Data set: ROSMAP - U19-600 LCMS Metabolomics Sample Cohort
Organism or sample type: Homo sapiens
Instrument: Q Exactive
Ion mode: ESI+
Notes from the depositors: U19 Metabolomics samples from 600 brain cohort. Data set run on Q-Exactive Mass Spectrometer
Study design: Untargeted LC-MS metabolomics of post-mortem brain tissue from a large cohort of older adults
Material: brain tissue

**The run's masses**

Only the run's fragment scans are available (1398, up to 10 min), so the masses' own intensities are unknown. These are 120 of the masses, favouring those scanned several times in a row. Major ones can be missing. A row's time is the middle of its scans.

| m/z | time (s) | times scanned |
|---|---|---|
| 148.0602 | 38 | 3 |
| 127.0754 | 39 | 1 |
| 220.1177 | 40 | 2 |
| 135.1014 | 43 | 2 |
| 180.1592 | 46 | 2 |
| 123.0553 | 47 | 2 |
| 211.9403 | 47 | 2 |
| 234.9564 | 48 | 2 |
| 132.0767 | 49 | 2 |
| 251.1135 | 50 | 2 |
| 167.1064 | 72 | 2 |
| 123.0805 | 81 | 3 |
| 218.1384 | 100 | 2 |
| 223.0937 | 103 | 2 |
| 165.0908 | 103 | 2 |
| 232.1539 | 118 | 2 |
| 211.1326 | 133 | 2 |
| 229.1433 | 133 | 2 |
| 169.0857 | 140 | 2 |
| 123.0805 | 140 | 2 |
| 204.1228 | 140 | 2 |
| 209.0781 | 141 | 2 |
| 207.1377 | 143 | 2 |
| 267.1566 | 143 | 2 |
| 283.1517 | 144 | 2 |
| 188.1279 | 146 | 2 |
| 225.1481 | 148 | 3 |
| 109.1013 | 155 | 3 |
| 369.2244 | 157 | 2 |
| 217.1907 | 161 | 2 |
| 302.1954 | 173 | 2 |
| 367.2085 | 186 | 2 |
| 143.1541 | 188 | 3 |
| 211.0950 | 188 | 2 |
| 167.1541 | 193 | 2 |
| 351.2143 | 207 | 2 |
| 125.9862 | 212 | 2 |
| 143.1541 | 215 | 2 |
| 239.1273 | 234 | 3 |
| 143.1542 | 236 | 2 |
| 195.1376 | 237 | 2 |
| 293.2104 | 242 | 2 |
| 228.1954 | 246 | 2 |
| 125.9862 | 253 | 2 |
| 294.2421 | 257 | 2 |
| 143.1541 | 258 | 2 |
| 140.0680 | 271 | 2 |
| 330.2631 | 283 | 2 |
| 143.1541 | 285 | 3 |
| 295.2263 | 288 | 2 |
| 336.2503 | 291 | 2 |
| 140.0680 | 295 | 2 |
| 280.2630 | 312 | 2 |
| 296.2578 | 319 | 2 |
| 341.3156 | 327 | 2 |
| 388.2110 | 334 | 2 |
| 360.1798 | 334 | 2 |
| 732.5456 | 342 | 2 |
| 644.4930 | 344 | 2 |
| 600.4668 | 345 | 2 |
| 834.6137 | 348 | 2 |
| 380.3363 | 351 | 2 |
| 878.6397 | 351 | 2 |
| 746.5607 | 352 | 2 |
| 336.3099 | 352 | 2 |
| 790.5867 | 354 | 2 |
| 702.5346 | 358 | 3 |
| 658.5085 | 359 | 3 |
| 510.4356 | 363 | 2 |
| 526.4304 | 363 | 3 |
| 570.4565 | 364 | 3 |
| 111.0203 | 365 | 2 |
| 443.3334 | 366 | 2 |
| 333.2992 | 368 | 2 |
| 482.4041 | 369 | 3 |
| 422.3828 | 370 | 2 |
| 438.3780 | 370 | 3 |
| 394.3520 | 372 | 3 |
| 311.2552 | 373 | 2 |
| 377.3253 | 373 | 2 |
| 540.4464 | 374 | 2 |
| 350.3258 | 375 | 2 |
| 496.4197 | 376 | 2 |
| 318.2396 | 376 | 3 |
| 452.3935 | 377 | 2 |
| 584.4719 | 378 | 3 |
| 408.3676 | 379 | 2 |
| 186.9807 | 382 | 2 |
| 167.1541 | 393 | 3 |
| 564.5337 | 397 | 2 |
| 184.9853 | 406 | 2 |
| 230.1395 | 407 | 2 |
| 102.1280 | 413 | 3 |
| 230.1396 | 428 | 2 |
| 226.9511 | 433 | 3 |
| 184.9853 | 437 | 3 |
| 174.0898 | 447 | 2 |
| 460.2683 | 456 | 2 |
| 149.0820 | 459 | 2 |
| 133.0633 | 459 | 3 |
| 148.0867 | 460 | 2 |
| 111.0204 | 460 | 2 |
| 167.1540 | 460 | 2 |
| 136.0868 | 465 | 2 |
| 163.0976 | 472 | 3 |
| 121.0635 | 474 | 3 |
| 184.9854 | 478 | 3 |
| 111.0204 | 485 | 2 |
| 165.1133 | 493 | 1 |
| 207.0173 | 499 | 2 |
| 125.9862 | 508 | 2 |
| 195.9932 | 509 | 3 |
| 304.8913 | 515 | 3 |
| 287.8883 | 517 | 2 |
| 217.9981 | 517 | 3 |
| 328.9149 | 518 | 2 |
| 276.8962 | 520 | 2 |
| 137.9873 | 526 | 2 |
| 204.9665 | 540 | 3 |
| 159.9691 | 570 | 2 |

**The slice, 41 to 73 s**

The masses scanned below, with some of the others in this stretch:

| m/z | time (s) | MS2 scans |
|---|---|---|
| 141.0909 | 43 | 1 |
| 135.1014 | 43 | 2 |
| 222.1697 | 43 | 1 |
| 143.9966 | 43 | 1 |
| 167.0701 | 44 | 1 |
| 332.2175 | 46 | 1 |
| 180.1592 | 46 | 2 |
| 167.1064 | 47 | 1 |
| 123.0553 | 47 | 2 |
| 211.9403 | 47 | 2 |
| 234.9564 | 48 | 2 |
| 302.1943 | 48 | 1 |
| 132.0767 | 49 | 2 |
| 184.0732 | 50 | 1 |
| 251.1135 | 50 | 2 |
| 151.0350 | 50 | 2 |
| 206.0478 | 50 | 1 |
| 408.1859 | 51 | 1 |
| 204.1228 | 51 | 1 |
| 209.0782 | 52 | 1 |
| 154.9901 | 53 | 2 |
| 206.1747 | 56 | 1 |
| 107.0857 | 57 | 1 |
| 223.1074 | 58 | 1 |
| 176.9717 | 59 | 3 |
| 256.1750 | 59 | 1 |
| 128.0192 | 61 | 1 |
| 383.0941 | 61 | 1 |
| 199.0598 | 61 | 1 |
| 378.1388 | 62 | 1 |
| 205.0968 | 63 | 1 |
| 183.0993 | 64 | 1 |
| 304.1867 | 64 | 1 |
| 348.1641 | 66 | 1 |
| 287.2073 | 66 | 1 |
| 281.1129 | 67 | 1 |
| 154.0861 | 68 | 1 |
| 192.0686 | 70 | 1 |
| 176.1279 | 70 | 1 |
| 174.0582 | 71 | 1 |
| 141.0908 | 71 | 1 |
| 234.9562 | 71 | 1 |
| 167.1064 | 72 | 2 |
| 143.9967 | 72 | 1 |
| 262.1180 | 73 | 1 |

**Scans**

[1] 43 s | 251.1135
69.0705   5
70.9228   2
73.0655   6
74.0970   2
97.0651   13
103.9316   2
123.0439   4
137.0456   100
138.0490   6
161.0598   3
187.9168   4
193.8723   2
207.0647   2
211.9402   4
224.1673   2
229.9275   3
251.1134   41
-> Likely formula C11H14N4O3 ([M+H]+, ion C11H15N4O3+). (p = 0.95).
Peak formulas, by exact mass:
- 251.1134: C11H15N4O3+ precursor
- 137.0456: C5H5N4O+
- 97.0651: C6H9O+
- 73.0655: C4H9O+
- 69.0705: C5H9+
Ranked candidates for C11H14N4O3 [M+H]+:
- O=C(O)CCCCCn1cnc2c(=O)[nH]cnc21 (in silico) 0.18
- Aristeromycin M, CC1CC(n2cnc3c(=O)[nH]cnc32)C(O)C1O 0.06
- other 0.76

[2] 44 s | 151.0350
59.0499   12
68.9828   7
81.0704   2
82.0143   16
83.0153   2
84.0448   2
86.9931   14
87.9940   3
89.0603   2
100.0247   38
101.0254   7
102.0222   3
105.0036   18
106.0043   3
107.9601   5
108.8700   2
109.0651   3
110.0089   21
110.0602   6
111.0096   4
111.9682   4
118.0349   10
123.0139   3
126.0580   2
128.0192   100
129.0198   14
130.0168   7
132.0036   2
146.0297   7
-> Likely magnesium adduct ion: MgC5H7N2O2+. (p = 0.79)

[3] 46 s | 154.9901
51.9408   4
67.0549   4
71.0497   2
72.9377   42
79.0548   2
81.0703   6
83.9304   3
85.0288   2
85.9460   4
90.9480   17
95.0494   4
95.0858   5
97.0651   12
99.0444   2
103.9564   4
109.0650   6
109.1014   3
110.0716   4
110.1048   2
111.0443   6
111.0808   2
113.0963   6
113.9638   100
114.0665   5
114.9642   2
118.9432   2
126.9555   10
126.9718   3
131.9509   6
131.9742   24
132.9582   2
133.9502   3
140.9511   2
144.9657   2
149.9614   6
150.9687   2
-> Likely inorganic or metal-containing ion. (p = 0.80)

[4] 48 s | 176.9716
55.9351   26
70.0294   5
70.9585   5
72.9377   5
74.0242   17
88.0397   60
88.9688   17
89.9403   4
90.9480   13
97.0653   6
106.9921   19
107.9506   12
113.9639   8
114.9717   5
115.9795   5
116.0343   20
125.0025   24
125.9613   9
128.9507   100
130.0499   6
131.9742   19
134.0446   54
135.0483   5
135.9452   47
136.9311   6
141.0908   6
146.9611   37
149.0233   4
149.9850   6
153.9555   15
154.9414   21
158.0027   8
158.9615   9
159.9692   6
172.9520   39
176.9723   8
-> Likely inorganic or metal-containing ion. (p = 0.80)

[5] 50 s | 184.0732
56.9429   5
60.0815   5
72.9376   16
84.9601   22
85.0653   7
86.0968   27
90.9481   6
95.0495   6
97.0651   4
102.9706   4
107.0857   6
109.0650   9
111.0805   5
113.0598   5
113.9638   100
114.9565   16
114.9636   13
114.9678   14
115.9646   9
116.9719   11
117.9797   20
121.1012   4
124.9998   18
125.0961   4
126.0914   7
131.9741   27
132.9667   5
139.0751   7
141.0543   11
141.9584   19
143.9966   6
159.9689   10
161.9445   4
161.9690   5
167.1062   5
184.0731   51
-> Composition C5H15NO4P+; not identified further. Some main peaks are unassigned, so the spectrum may be mixed.

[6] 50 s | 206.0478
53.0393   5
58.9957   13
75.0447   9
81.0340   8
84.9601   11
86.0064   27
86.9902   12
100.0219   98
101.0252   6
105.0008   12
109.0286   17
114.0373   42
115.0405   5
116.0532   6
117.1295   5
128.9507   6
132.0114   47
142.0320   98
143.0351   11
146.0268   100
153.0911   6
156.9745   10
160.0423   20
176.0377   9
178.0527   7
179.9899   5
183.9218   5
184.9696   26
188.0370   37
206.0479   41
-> Likely formula C7H11NO4S ([M+H]+, ion C7H12NO4S+). (p = 0.83). Class: Carboxylic acids and derivatives.
Peak formulas, by exact mass:
- 206.0479: C7H12NO4S+ precursor
- 188.0370: C7H10NO3S+
- 178.0527: C6H12NO3S+
- 176.0377: C6H10NO3S+
- 160.0423: C6H10NO2S+
- 146.0268: C5H8NO2S+
- 142.0320: C6H8NOS+
- 132.0114: C4H6NO2S+
- 116.0532: C5H10NS+
- 114.0373: C5H8NS+
- 109.0286: C6H5O2+
- 105.0008: C3H5O2S+
- 100.0219: C4H6NS+
- 86.9902: C3H3OS+
- 86.0064: C3H4NS+
- 81.0340: C5H5O+
- 75.0447: C3H7O2+
- 58.9957: C2H3S+
- 53.0393: C4H5+
Ranked candidates for C7H11NO4S [M+H]+:
- CC(C(=O)O)C1NC(C(=O)O)CS1 (in silico) 0.09
- CC(=O)C(O)C1NC(C(=O)O)CS1 (in silico) 0.06
- other 0.85

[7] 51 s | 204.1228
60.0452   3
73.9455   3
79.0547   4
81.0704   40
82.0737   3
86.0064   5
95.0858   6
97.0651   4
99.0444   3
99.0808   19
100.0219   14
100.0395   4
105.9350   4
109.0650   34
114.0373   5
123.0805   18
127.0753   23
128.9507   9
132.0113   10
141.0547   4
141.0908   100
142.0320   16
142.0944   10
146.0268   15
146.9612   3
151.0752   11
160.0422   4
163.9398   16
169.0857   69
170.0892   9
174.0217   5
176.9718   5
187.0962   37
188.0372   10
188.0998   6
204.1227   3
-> Composition C9H18NO4+; not identified further. (p = 1.00).
Peak formulas, by exact mass:
- 204.1227: C9H18NO4+ precursor
- 187.0962: C9H15O4+
- 169.0857: C9H13O3+
- 151.0752: C9H11O2+
- 141.0908: C8H13O2+
- 141.0547: C7H9O3+
- 127.0753: C7H11O2+
- 123.0805: C8H11O+
- 109.0650: C7H9O+
- 99.0808: C6H11O+
- 95.0858: C7H11+
- 81.0704: C6H9+

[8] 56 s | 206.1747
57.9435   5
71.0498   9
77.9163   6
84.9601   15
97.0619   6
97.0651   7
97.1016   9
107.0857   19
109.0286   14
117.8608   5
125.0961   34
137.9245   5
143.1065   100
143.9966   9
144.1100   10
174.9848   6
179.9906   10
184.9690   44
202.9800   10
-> Likely formula C10H20O3 ([M+NH4]+, ion C10H24NO3+). (p = 0.96).
Peak formulas, by exact mass:
- 143.1065: C8H15O2+
- 125.0961: C8H13O+
- 107.0857: C8H11+
- 97.1016: C7H13+
- 97.0651: C6H9O+
- 71.0498: C4H7O+

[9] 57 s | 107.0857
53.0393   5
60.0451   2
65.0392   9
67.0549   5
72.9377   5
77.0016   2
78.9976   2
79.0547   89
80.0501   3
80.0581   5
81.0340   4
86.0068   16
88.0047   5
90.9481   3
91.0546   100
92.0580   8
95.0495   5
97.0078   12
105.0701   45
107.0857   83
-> Composition C8H11+; not identified further. (p = 1.00).
Peak formulas, by exact mass:
- 107.0857: C8H11+ precursor
- 91.0546: C7H7+
- 79.0547: C6H7+
- 67.0549: C5H7+
- 65.0392: C5H5+
- 53.0393: C4H5+
Ranked candidates for C8H12O [M+H-H2O]+:
- 2,5-dimethylcyclohexa-2,4-dien-1-ol, CC1=CC=C(C)C(O)C1 0.07
- 1,5-dimethylcyclohexa-2,4-dien-1-ol, CC1=CC=CC(C)(O)C1 0.06
- 1,4-dimethylcyclohexa-2,4-dien-1-ol, CC1=CCC(C)(O)C=C1 0.05
- other 0.82

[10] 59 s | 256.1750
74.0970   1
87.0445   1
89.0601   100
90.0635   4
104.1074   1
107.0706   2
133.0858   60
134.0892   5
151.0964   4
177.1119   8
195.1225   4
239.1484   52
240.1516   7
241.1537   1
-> [M+NH4]+ of C10H22O6: pentaethylene glycol, OCCOCCOCCOCCOCCO. (p = 0.91). Class: Organooxygen compounds.
Peak formulas, by exact mass:
- 239.1484: C10H23O6+
- 177.1119: C8H17O4+
- 151.0964: C6H15O4+
- 133.0858: C6H13O3+
- 89.0601: C4H9O2+
Ranked candidates for C10H22O6 [M+NH4]+:
- pentaethylene glycol, OCCOCCOCCOCCOCCO 0.91
- other 0.09

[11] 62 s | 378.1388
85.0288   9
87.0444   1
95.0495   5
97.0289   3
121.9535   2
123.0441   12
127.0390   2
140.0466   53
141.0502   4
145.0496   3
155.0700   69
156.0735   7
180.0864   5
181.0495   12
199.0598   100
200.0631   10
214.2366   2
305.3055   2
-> [M+NH4]+ of C15H20O10: Glucosyringic acid, COc1cc(C(=O)O)cc(OC)c1OC1OC(CO)C(O)C(O)C1O, or an isomer much like it. (p = 0.94). Class: Tannins.
Peak formulas, by exact mass:
- 199.0598: C9H11O5+
- 181.0495: C9H9O4+
- 180.0864: C6H14NO5+
- 155.0700: C8H11O3+
- 140.0466: C7H8O3+•
- 123.0441: C7H7O2+
- 95.0495: C6H7O+
- 85.0288: C4H5O2+
Ranked candidates for C15H20O10 [M+NH4]+:
- Glucosyringic acid, COc1cc(C(=O)O)cc(OC)c1OC1OC(CO)C(O)C(O)C1O 0.40
- Benzoic acid + 1O, 2MeO, O-Hex, COc1cc(C(=O)OC2OC(CO)C(O)C(O)C2O)cc(OC)c1O 0.12
- other 0.48

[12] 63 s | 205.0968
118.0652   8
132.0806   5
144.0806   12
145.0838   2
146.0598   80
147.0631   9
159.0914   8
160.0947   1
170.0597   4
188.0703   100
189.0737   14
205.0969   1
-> C11H12N2O2, seen as [M+H]+. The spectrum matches Tryptophan, NC(Cc1c[nH]c2ccccc12)C(=O)O (MSI level 2). The spectrum does not separate it from O=C(O)CNCc1c[nH]c2ccccc12. Belongs to Organoheterocyclic compounds > Indoles and derivatives.
Peak formulas, by exact mass:
- 205.0969: C11H13N2O2+ precursor
- 188.0703: C11H10NO2+
- 170.0597: C11H8NO+
- 159.0914: C10H11N2+
- 146.0598: C9H8NO+
- 144.0806: C10H10N+
- 132.0806: C9H10N+
- 118.0652: C8H8N+

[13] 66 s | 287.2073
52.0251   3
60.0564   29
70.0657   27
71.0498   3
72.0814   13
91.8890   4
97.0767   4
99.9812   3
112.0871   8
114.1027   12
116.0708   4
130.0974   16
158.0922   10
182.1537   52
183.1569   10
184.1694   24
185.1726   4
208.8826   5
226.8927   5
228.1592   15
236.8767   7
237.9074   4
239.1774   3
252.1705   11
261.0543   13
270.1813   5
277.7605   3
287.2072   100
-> Likely formula C13H26N4O3 ([M+H]+, ion C13H27N4O3+). (p = 0.97). Class: Carboxylic acids and derivatives.
Peak formulas, by exact mass:
- 287.2072: C13H27N4O3+ precursor
- 270.1813: C13H24N3O3+
- 252.1705: C13H22N3O2+
- 228.1592: C12H22NO3+
- 184.1694: C11H22NO+
- 182.1537: C11H20NO+
- 158.0922: C6H12N3O2+
- 130.0974: C5H12N3O+
- 116.0708: C5H10NO2+
- 114.1027: C5H12N3+
- 112.0871: C5H10N3+
- 97.0767: C5H9N2+
- 72.0814: C4H10N+
- 71.0498: C4H7O+
- 70.0657: C4H8N+

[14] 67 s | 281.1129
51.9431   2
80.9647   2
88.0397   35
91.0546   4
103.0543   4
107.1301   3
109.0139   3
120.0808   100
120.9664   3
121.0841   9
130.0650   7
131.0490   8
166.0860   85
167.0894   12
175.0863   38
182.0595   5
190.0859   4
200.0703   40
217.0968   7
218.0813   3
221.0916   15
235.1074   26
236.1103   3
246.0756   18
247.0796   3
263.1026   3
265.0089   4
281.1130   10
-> [M+H]+ of Asp-Phe (C13H16N2O5); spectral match. NC(CC(=O)O)C(=O)NC(Cc1ccccc1)C(=O)O. Belongs to Carboxylic acids and derivatives.
Peak formulas, by exact mass:
- 281.1130: C13H17N2O5+ precursor
- 263.1026: C13H15N2O4+
- 246.0756: C13H12NO4+
- 235.1074: C12H15N2O3+
- 221.0916: C11H13N2O3+
- 218.0813: C12H12NO3+
- 217.0968: C12H13N2O2+
- 200.0703: C12H10NO2+
- 190.0859: C11H12NO2+
- 182.0595: C12H8NO+
- 175.0863: C10H11N2O+
- 166.0860: C9H12NO2+
- 131.0490: C9H7O+
- 130.0650: C9H8N+
- 120.0808: C8H10N+ phenylalanine immonium
- 103.0543: C8H7+
- 91.0546: C7H7+ benzyl/tropylium
- 88.0397: C3H6NO2+

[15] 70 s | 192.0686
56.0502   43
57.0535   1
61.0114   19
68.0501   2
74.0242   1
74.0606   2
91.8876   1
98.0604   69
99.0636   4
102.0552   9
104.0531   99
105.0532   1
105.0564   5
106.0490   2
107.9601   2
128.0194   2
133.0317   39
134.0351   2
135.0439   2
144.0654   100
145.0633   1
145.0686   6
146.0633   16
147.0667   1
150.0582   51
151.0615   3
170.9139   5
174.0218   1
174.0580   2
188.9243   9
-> [M+H]+, C7H13NO3S, CSCCC(NC(C)=O)C(=O)O, N-acetyl-dl-methionine [level 2] Could also be CCCC(=O)NC(CS)C(=O)O. (Organic acids and derivatives / Carboxylic acids and derivatives).
Peak formulas, by exact mass:
- 174.0580: C7H12NO2S+
- 150.0582: C5H12NO2S+
- 146.0633: C6H12NOS+
- 144.0654: C6H10NO3+
- 133.0317: C5H9O2S+
- 104.0531: C4H10NS+
- 102.0552: C4H8NO2+
- 98.0604: C5H8NO+
- 74.0242: C2H4NO2+
- 61.0114: C2H5S+
- 56.0502: C3H6N+

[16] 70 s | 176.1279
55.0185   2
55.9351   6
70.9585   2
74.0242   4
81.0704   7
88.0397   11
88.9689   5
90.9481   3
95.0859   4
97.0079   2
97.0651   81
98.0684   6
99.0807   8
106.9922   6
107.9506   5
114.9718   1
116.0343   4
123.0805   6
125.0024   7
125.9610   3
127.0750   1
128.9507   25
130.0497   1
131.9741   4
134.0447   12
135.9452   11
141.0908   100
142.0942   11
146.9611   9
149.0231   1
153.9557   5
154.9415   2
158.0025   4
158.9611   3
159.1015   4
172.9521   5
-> Likely formula C8H14O3 ([M+NH4]+, ion C8H18NO3+). (p = 0.95).
Peak formulas, by exact mass:
- 141.0908: C8H13O2+
- 123.0805: C8H11O+
- 99.0807: C6H11O+
- 97.0651: C6H9O+
- 95.0859: C7H11+
- 81.0704: C6H9+
Ranked candidates for C8H14O3 [M+NH4]+:
- 5-ethyl-5-[(1R)-1-hydroxyethyl]oxolan-2-one, CCC1(C(C)O)CCC(=O)O1 0.05
- 4-ethyl-5-oxohexanoic acid, CCC(CCC(=O)O)C(C)=O 0.05
- 6-(1-hydroxyethyl)-5-methyloxan-2-one, CC(O)C1OC(=O)CCC1C 0.04
- other 0.86

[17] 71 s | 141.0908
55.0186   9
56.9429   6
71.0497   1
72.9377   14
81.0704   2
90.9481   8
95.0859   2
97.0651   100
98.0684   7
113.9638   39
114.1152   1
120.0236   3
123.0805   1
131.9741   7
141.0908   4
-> Appears at about the same time as scan 16, and the two masses fit one molecule, C8H14O3, as [M+NH4]+ there and [M+H-H2O]+ here. So this ion is probably C8H13O2+.
Peak formulas, by exact mass:
- 141.0908: C8H13O2+ precursor
- 97.0651: C6H9O+
- 55.0186: C3H3O+
Ranked candidates for C8H12O2 [M+H]+:
- ethenyl hex-2-enoate, C=COC(=O)C=CCCC 0.23
- 6-ethenoxyhex-1-en-3-one, C=COCCCC(=O)C=C 0.07
- CCCC=CC(=O)CC=O (in silico) 0.05
- 5-oxooct-6-enal, CC=CC(=O)CCCC=O 0.04
- ethenyl 4-methylpent-2-enoate, C=COC(=O)C=CC(C)C 0.04
- other 0.57

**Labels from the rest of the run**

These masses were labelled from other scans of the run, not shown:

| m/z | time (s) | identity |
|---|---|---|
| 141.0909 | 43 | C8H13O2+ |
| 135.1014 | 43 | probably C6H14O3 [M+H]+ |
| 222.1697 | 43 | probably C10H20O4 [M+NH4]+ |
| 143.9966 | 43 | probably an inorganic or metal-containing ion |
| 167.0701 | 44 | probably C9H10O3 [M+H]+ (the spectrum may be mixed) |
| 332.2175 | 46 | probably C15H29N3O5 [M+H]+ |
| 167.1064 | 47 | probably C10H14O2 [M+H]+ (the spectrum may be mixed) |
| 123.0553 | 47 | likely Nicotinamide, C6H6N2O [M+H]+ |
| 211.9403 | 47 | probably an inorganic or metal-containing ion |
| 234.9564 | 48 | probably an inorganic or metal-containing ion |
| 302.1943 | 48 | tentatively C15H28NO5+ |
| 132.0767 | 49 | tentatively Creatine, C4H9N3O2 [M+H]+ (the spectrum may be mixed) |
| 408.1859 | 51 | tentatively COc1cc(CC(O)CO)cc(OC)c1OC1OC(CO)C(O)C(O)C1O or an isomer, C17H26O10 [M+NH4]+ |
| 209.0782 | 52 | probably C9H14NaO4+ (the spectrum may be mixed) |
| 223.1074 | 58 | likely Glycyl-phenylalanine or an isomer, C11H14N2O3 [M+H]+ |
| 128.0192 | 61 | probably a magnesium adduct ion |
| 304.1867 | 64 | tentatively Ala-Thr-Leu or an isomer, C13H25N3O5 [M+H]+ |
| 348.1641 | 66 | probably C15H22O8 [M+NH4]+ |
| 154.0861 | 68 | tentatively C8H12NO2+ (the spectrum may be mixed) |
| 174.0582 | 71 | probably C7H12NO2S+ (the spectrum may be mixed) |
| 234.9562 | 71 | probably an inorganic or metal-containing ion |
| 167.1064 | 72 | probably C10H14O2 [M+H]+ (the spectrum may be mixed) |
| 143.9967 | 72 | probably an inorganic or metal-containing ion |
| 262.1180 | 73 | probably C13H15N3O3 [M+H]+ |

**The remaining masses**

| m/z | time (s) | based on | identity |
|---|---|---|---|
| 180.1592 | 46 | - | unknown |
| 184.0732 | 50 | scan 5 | probably C5H15NO4P+ (the spectrum may be mixed) |
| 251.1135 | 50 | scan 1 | probably C11H14N4O3 [M+H]+ |
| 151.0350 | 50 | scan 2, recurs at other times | probably a magnesium adduct ion (perhaps background, or a peak's tail) |
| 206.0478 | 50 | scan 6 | probably C7H11NO4S [M+H]+ |
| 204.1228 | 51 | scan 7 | C9H18NO4+ |
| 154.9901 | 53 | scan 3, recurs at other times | probably an inorganic or metal-containing ion (perhaps background, or a peak's tail) |
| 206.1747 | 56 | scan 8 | probably C10H20O3 [M+NH4]+ |
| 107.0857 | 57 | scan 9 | C8H11+ |
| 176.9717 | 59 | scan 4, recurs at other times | probably an inorganic or metal-containing ion (perhaps background, or a peak's tail) |
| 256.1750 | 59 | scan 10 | pentaethylene glycol, C10H22O6 [M+NH4]+, usually a lab contaminant |
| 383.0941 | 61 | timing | probably [M+Na]+ of the molecule that gives 378.1388 (Glucosyringic acid or an isomer) |
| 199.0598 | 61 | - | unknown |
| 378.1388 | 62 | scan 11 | Glucosyringic acid or an isomer, C15H20O10 [M+NH4]+ |
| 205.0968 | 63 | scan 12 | putatively Tryptophan or an isomer, C11H12N2O2 [M+H]+ |
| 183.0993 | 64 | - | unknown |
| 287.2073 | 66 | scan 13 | probably C13H26N4O3 [M+H]+ |
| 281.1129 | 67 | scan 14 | putatively Asp-Phe, C13H16N2O5 [M+H]+ |
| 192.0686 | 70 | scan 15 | putatively N-acetyl-dl-methionine or an isomer, C7H13NO3S [M+H]+ |
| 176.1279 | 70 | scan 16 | probably C8H14O3 [M+NH4]+ |
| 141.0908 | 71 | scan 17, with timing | probably [M+H-H2O]+ of the molecule that gives 176.1279 (C8H14O3) |

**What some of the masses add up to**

- At 62 s, 2 masses probably come from one molecule, Glucosyringic acid or an isomer (C15H20O10): 378.1388 [M+NH4]+ and 383.0941 [M+Na]+.
- At 70 s, 2 masses probably come from one molecule, C8H14O3: 176.1279 [M+NH4]+ and 141.0908 [M+H-H2O]+.